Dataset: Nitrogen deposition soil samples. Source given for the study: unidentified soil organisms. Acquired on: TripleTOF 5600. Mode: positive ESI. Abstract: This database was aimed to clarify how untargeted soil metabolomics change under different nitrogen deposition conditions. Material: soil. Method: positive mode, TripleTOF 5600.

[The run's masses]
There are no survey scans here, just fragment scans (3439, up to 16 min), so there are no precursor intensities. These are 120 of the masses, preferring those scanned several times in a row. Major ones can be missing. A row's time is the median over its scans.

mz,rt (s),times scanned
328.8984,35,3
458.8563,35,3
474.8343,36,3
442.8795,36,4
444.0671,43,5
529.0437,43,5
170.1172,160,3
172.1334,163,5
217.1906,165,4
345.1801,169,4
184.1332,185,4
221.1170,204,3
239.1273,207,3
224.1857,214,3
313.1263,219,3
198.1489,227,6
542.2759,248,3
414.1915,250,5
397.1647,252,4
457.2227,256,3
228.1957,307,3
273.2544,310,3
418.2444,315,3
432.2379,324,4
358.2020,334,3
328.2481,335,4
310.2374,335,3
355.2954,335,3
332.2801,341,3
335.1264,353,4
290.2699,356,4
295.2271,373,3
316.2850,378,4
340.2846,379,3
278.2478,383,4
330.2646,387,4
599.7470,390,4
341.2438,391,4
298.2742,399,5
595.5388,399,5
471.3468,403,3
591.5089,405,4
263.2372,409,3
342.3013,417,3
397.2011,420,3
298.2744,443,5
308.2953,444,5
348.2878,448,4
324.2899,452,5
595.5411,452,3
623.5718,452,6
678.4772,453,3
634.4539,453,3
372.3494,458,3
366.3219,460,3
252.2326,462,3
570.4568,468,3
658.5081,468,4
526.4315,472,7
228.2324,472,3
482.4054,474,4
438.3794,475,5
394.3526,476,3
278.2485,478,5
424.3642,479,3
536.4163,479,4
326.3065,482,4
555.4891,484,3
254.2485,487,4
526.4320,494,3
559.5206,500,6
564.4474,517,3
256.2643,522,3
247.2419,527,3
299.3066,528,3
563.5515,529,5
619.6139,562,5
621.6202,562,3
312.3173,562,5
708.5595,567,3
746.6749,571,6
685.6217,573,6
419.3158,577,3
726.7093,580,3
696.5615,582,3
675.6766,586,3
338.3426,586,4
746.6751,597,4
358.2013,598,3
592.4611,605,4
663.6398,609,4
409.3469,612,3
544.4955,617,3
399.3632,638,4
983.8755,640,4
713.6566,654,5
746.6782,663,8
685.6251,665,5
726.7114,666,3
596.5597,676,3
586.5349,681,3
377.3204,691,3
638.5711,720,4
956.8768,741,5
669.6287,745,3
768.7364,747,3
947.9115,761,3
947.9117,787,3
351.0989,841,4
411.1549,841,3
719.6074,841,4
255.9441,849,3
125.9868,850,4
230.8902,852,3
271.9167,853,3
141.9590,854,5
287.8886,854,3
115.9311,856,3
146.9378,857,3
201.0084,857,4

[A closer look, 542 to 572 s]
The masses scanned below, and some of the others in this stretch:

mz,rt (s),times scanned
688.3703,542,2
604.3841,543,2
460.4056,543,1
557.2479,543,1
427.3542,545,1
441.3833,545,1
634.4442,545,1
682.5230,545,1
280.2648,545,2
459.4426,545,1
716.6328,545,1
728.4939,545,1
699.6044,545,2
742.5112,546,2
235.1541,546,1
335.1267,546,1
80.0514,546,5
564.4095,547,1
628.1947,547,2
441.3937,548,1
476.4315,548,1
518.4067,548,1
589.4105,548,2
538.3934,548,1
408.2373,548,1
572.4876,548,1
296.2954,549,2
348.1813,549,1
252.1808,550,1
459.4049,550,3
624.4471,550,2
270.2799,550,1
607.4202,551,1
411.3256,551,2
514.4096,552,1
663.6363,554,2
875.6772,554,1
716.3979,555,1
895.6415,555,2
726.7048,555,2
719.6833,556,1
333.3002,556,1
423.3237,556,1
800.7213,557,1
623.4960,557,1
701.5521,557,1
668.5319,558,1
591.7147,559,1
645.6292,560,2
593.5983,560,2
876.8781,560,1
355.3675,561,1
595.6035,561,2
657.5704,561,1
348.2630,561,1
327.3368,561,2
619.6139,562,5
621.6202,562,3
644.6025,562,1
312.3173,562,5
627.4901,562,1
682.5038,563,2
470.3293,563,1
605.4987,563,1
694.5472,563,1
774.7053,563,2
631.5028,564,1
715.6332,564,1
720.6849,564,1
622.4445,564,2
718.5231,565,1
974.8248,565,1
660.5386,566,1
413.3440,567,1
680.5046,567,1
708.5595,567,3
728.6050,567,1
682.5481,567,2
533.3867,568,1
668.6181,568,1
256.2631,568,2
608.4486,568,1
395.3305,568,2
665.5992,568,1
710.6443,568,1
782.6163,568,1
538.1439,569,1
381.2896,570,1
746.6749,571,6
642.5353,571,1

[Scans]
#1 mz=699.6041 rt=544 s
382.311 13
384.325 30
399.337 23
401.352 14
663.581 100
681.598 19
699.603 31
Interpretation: Tentative composition C44H79N2O4+. Another ion of the same compound would help confirm this. Confidence 0.63.
Annotated peaks:
- 699.603: precursor
- 681.598: C44H77N2O3+
- 663.581: C44H75N2O2+
- 401.352: C26H45N2O+
- 399.337: C26H43N2O+
- 384.325: C26H42NO+
- 382.311: C26H40NO+

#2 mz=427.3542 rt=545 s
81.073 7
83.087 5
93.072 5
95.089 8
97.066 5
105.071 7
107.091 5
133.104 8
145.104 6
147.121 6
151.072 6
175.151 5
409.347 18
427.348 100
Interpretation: By mass alone: 105.071 C8H9+.

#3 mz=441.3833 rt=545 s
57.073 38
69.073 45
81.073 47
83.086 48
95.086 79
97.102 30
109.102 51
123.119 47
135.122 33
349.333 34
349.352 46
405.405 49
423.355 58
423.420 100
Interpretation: Mass differences fit HCl to 405.405. By mass alone: 109.102 C8H13+, 97.102 C7H13+, 95.086 C7H11+, 83.086 C6H11+.

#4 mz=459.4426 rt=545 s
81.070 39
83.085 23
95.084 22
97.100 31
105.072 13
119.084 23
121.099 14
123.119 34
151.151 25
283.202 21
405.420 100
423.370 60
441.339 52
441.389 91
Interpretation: By mass alone: 97.100 C7H13+, 83.085 C6H11+.

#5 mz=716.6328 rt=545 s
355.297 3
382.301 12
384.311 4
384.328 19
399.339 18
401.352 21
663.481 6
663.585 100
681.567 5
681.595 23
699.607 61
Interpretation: Mass differences fit NH3 to 699.607, H2O + NH3 to 681.595. Ranked ion formulas (unconfirmed): C44H82N3O4+, score 0.25.

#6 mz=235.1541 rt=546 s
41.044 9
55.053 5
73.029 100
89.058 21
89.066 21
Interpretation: C11H23O5+; most likely C11H22O5 as [M+H]+. No structure assigned. Confidence 0.78.
Structure candidates for C11H22O5 [M+H]+, most likely first:
- 2-[2-(2-butan-2-yloxyethoxy)ethoxy]ethyl formate, CCC(C)OCCOCCOCCOC=O (0.15)
- CCCC1OC(C)C(C)(C(O)C(O)CO)O1 (0.07)
- other (0.78)
Annotated peaks:
- 73.029: C3H5O2+
- 55.053: C4H7+

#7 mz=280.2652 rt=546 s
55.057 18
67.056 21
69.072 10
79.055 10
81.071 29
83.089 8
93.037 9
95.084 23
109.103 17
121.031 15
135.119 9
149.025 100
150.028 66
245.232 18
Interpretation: Composition C18H34NO+; not identified further. This scan alone may not settle the call.

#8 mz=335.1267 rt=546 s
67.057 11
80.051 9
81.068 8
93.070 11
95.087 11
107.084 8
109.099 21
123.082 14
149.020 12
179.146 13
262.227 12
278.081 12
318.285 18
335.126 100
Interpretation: Composition C19H20NaO4+; not identified further. Another ion of the same compound would help confirm this.

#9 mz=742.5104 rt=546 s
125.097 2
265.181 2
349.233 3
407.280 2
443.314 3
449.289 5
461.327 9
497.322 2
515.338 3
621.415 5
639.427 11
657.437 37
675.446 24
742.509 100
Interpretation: [M+NH4]+ of C40H68O11; best candidate, uncertain: Nigericin, COC1CC(CC2CCC(C)C(C(C)C(=O)O)O2)OC2(OC(C)(C3CCC(C)(C4OC(C5OC(O)(CO)C(C)CC5C)CC4C)O3)CC2C)C1C. Confidence 0.52.
Structure candidates for C40H68O11 [M+NH4]+, most likely first:
- Nigericin, COC1CC(CC2CCC(C)C(C(C)C(=O)O)O2)OC2(OC(C)(C3CCC(C)(C4OC(C5OC(O)(CO)C(C)CC5C)CC4C)O3)CC2C)C1C (0.52)
- Abierixin, COC1CC(CC(O)CCC(C)C=C(C)C(=O)O)OC2(OC(C)(C3CCC(C)(C4OC(C5OC(O)(CO)C(C)CC5C)CC4C)O3)CC2C)C1C (0.14)
- other (0.34)
Annotated peaks:
- 742.509: precursor
- 675.446: C39H63O9+
- 657.437: C39H61O8+
- 639.427: C39H59O7+
- 461.327: C28H45O5+
- 449.289: C26H41O6+
- 407.280: C24H39O5+
- 265.181: C16H25O3+
- 125.097: C8H13O+

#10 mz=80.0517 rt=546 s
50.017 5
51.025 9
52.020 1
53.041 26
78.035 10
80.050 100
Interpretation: Composition C5H6N+; not identified further.

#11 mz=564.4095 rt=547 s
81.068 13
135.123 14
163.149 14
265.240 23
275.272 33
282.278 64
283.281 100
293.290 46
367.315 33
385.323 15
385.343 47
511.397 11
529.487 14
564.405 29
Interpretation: By mass alone: 163.149 C12H19+.

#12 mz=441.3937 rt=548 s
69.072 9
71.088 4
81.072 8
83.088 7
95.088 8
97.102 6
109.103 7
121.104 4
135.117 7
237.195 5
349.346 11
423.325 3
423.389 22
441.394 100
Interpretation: Composition C27H53O4+; not identified further. This scan alone may not settle the call.

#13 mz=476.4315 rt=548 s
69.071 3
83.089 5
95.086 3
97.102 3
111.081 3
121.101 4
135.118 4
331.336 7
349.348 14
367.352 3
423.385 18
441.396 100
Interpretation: Probably MG 24:0;O, C27H54O5, as [M+NH4]+. Confidence 0.75.
Annotated peaks:
- 441.396: C27H53O4+
- 423.385: C27H51O3+
- 349.348: C24H45O+
- 331.336: C24H43+
- 135.118: C10H15+

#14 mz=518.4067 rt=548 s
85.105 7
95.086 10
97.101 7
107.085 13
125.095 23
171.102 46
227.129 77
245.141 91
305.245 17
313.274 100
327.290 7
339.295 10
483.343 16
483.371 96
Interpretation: Tentative composition C28H56NO7+.
Annotated peaks:
- 483.371: C28H51O6+
- 327.290: C20H39O3+
- 313.274: C19H37O3+
- 245.141: C12H21O5+
- 227.129: C12H19O4+
- 171.102: C9H15O3+
- 125.095: C8H13O+
- 107.085: C8H11+
- 97.101: C7H13+
- 95.086: C7H11+

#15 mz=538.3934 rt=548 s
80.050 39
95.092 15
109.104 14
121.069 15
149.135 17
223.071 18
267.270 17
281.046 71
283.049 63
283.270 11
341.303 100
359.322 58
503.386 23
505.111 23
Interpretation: Tentative composition C27H56NO9+. Confidence 0.53.
Annotated peaks:
- 341.303: C21H41O3+
- 267.270: C18H35O+

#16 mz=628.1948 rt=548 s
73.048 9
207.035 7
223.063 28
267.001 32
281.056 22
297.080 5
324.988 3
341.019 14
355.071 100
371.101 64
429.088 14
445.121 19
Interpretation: Reads as siloxane background ion. Confidence 0.95.

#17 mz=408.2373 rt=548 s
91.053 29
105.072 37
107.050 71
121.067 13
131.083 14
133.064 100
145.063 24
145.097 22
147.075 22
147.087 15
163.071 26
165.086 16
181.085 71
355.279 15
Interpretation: C22H34NO6+; most likely C22H30O6 as [M+NH4]+. No structure assigned. This scan alone may not settle the call. Confidence 0.92.
Annotated peaks:
- 181.085: C10H13O3+
- 133.064: C9H9O+
- 107.050: C7H7O+
- 91.053: C7H7+

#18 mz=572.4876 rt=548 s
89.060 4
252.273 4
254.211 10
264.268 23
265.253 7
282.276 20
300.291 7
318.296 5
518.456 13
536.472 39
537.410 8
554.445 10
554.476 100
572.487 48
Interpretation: Tentatively the lipid Cer 33:1;O5 (C33H65NO6, [M+H]+). This scan alone may not settle the call. Confidence 0.56.
Annotated peaks:
- 572.487: precursor
- 554.476: C33H64NO5+
- 536.472: C33H62NO4+
- 518.456: C33H60NO3+
- 300.291: C18H38NO2+
- 265.253: C18H33O+
- 264.268: C18H34N+
- 254.211: C15H28NO2+

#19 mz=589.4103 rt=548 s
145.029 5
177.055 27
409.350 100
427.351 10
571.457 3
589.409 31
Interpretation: Tentative composition C35H57O7+. This scan alone may not settle the call. Confidence 0.78.
Structure candidates for C35H56O7 [M+H]+, most likely first:
- COc1cc(C=CC(=O)OCC2COC(=O)CCCCCCCCCCCCCCCCCCCCCO2)ccc1O (0.29)
- other (0.71)
Annotated peaks:
- 589.409: precursor
- 409.350: C29H45O+
- 177.055: C10H9O3+
- 145.029: C9H5O2+

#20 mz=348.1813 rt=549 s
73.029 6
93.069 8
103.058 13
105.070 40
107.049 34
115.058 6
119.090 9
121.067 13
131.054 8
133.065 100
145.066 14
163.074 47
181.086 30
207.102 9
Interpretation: C19H26NO5+; most likely C19H22O5 as [M+NH4]+. No structure assigned. Confidence 0.74.
Structure candidates for C19H22O5 [M+NH4]+, most likely first:
- OCC(O)COc1ccc(Cc2ccc(OCC3CO3)cc2)cc1 (0.18)
- OCC(O)COc1ccccc1Cc1ccccc1OCC1CO1 (0.06)
- OCC(O)COc1ccccc1Cc1ccc(OCC2CO2)cc1 (0.05)
- other (0.71)
Annotated peaks:
- 207.102: C12H15O3+
- 181.086: C10H13O3+
- 163.074: C10H11O2+
- 145.066: C10H9O+
- 133.065: C9H9O+
- 107.049: C7H7O+
- 105.070: C8H9+
- 93.069: C7H9+
- 73.029: C3H5O2+

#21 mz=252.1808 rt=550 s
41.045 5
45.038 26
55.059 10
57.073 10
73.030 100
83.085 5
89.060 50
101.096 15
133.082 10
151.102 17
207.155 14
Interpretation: Tentative composition C11H26NO5+. Another ion of the same compound would help confirm this. Confidence 0.80.
Annotated peaks:
- 101.096: C6H13O+
- 89.060: C4H9O2+
- 83.085: C6H11+
- 73.030: C3H5O2+

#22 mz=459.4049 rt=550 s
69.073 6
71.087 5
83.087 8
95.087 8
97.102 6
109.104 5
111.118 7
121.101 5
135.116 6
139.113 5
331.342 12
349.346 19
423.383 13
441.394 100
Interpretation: Appears at about the same time as scan 13, and the two masses fit one molecule, C27H54O5, as [M+NH4]+ there and [M+H]+ here. Tentatively the lipid MG 24:0;O (C27H54O5, [M+H]+). Confidence 0.70.
Annotated peaks:
- 441.394: C27H53O4+
- 423.383: C27H51O3+
- 349.346: C24H45O+
- 139.113: C9H15O+
- 135.116: C10H15+
- 121.101: C9H13+
- 111.118: C8H15+
- 97.102: C7H13+
- 95.087: C7H11+
- 83.087: C6H11+

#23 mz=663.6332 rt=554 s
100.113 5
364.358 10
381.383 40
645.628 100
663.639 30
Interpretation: C42H83N2O3+; most likely C42H82N2O3 as [M+H]+. No structure assigned. Confidence 0.76.
Structure candidates, most likely first:
- CCCCCCC(O)CCCCCCCCCCC(=O)NCCCCCCNC(=O)CCCCCCCCCCC(O)CCCCCC as [M+H-H2O]+ (0.06)
- CCCCCCCCC=CCCCCCCCC(=O)NCCCCCCNC(=O)CCCCCCCCCCC(O)CCCCCC as [M+H]+ (in silico) (0.06)
- other (0.88)
Annotated peaks:
- 663.639: precursor
- 645.628: C42H81N2O2+
- 381.383: C24H49N2O+
- 364.358: C24H46NO+
- 100.113: C6H14N+

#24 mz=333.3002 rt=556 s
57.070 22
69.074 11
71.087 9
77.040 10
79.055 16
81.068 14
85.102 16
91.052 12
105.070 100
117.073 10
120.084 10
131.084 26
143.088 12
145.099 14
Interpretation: By mass alone: 85.102 C6H13+, 79.055 C6H7+, 77.040 C6H5+, 71.087 C5H11+, 57.070 C4H9+. Ranked ion formulas (unconfirmed): C19H41O4+, score 0.37.

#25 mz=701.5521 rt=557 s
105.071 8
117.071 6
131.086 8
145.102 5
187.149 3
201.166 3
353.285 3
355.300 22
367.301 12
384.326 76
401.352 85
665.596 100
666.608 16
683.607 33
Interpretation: By mass alone: 131.086 C10H11+, 117.071 C9H9+, 105.071 C8H9+.

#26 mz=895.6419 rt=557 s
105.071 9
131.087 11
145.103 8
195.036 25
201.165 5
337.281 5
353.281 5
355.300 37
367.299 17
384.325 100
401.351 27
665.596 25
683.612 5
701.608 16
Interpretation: By mass alone: 145.103 C11H13+, 105.071 C8H9+.

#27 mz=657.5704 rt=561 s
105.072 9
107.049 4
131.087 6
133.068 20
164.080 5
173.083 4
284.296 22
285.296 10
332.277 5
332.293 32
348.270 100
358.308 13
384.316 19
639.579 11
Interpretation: Tentative composition C40H78KN2O2+. Another ion of the same compound would help confirm this.

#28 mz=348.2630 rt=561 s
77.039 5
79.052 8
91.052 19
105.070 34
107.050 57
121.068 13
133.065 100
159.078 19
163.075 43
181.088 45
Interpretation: By mass alone: 105.070 C8H9+, 77.039 C6H5+. Ranked ion formulas (unconfirmed): C20H34N3O2+, score 0.18.

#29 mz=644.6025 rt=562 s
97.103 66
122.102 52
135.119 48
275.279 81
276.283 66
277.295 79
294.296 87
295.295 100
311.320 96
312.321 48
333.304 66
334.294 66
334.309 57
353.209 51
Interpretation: By mass alone: 97.103 C7H13+.

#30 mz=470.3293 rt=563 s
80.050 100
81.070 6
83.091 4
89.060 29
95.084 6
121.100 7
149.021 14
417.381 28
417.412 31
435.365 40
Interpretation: Composition C29H44NO4+; not identified further. This scan alone may not settle the call. Confidence 0.93.
Annotated peaks:
- 81.070: C6H9+
- 80.050: C5H6N+

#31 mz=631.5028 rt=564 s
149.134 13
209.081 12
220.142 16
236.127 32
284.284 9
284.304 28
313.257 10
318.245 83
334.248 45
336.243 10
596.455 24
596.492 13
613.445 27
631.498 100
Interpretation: By mass alone: 149.134 C11H17+.

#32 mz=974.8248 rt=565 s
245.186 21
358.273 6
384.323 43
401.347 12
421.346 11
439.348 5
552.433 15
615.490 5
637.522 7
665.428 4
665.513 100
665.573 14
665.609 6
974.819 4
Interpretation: Tentative composition C63H108NO6+.
Annotated peaks:
- 974.819: precursor
- 665.573: C41H77O6+
- 665.513: C43H69O5+
- 637.522: C42H69O4+
- 421.346: C30H45O+
- 358.273: C23H36NO2+

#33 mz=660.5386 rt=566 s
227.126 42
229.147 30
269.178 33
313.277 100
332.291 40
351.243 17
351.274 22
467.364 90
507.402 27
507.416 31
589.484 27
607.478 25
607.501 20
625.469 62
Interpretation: No confident match or formula.

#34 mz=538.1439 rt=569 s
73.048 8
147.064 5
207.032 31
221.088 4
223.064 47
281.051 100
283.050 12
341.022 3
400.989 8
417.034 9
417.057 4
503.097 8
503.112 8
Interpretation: Reads as siloxane background ion. Confidence 0.95.

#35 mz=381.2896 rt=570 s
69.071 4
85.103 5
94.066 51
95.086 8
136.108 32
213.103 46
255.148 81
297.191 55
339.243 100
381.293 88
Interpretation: Tentatively 1,3-bis[2,6-di(propan-2-yl)phenyl]urea, CC(C)c1cccc(C(C)C)c1NC(=O)Nc1c(C(C)C)cccc1C(C)C or a related isomer (C25H36N2O, [M+H]+). Confidence 0.52. Class: Benzene and substituted derivatives.
Structure candidates for C25H36N2O [M+H]+, most likely first:
- 1,3-bis[2,6-di(propan-2-yl)phenyl]urea, CC(C)c1cccc(C(C)C)c1NC(=O)Nc1c(C(C)C)cccc1C(C)C (0.37)
- other (0.63)
Annotated peaks:
- 381.293: precursor
- 339.243: C22H31N2O+
- 255.148: C16H19N2O+
- 213.103: C13H13N2O+
- 95.086: C7H11+
- 94.066: C6H8N+
- 69.071: C5H9+

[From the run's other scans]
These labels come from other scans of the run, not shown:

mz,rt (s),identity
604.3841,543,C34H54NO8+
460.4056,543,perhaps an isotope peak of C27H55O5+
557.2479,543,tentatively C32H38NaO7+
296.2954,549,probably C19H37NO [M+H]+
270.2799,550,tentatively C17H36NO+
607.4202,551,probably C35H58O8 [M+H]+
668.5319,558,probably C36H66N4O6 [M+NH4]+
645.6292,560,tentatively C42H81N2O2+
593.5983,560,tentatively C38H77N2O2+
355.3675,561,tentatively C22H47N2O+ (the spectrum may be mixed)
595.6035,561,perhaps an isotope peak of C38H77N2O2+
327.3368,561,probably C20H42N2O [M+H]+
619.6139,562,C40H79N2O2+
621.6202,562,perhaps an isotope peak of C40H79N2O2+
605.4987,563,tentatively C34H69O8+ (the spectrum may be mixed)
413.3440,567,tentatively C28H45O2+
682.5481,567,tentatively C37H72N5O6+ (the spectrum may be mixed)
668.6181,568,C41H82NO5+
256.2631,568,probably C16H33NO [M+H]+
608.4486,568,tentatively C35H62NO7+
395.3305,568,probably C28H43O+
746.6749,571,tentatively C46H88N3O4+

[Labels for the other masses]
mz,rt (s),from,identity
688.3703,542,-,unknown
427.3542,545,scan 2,unknown
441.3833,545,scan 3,unknown
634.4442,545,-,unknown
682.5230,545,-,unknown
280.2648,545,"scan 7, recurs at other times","probably C18H34NO+ (perhaps background, or a peak's tail)"
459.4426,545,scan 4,unknown
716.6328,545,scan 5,unknown
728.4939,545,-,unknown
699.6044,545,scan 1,tentatively C44H79N2O4+
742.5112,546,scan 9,"tentatively Nigericin, C40H68O11 [M+NH4]+"
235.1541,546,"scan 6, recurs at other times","probably C11H22O5 [M+H]+ (perhaps background, or a peak's tail)"
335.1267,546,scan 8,probably C19H20NaO4+
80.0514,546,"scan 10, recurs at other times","probably C5H6N+ (perhaps background, or a peak's tail)"
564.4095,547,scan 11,unknown
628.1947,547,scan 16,probably a siloxane background ion
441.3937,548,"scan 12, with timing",probably [M+H-H2O]+ of the molecule that gives 476.4315 (likely MG 24:0;O)
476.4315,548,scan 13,"likely MG 24:0;O, C27H54O5 [M+NH4]+"
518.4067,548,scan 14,tentatively C28H56NO7+
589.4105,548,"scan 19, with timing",probably [M+H-H2O]+ of the molecule that gives 607.4202 (C35H58O8)
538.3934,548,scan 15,tentatively C27H56NO9+
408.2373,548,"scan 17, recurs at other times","probably C22H30O6 [M+NH4]+ (perhaps background, or a peak's tail)"
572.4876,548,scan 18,"tentatively Cer 33:1;O5, C33H65NO6 [M+H]+"
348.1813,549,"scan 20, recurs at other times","probably C19H22O5 [M+NH4]+ (perhaps background, or a peak's tail)"
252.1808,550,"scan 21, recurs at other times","tentatively C11H26NO5+ (perhaps background, or a peak's tail)"
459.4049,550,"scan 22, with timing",probably [M+H]+ of the molecule that gives 476.4315 (likely MG 24:0;O)
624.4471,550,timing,probably [M+NH4]+ of the molecule that gives 607.4202 (C35H58O8)
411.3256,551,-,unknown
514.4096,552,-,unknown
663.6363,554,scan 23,probably C42H82N2O3 [M+H]+
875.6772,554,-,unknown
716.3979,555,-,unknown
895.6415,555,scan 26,unknown
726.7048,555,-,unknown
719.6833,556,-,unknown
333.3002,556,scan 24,unknown
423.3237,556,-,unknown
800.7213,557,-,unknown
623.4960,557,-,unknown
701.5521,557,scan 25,unknown
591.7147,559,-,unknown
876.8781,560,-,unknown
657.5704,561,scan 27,tentatively C40H78KN2O2+
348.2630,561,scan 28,unknown
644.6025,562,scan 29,unknown
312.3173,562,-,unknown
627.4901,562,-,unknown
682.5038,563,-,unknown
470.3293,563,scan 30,probably C29H44NO4+
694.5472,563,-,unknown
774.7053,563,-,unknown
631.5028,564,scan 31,unknown
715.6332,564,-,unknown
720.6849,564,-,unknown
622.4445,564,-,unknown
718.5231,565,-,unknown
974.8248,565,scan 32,tentatively C63H108NO6+
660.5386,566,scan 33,unknown
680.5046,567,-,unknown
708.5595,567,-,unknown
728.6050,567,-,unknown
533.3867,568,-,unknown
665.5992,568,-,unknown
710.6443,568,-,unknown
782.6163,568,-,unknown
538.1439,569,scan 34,probably a siloxane background ion
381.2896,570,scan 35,"tentatively 1,3-bis[2,6-di(propan-2-yl)phenyl]urea or an isomer, C25H36N2O [M+H]+, usually a lab contaminant"
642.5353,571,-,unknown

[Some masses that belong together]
- At 548 s, 3 masses probably come from one molecule, likely MG 24:0;O (C27H54O5): 476.4315 [M+NH4]+, 459.4049 [M+H]+ and 441.3937 [M+H-H2O]+.
- At 551 s, 3 masses probably come from one molecule, C35H58O8: 607.4202 [M+H]+, 624.4471 [M+NH4]+ and 589.4105 [M+H-H2O]+.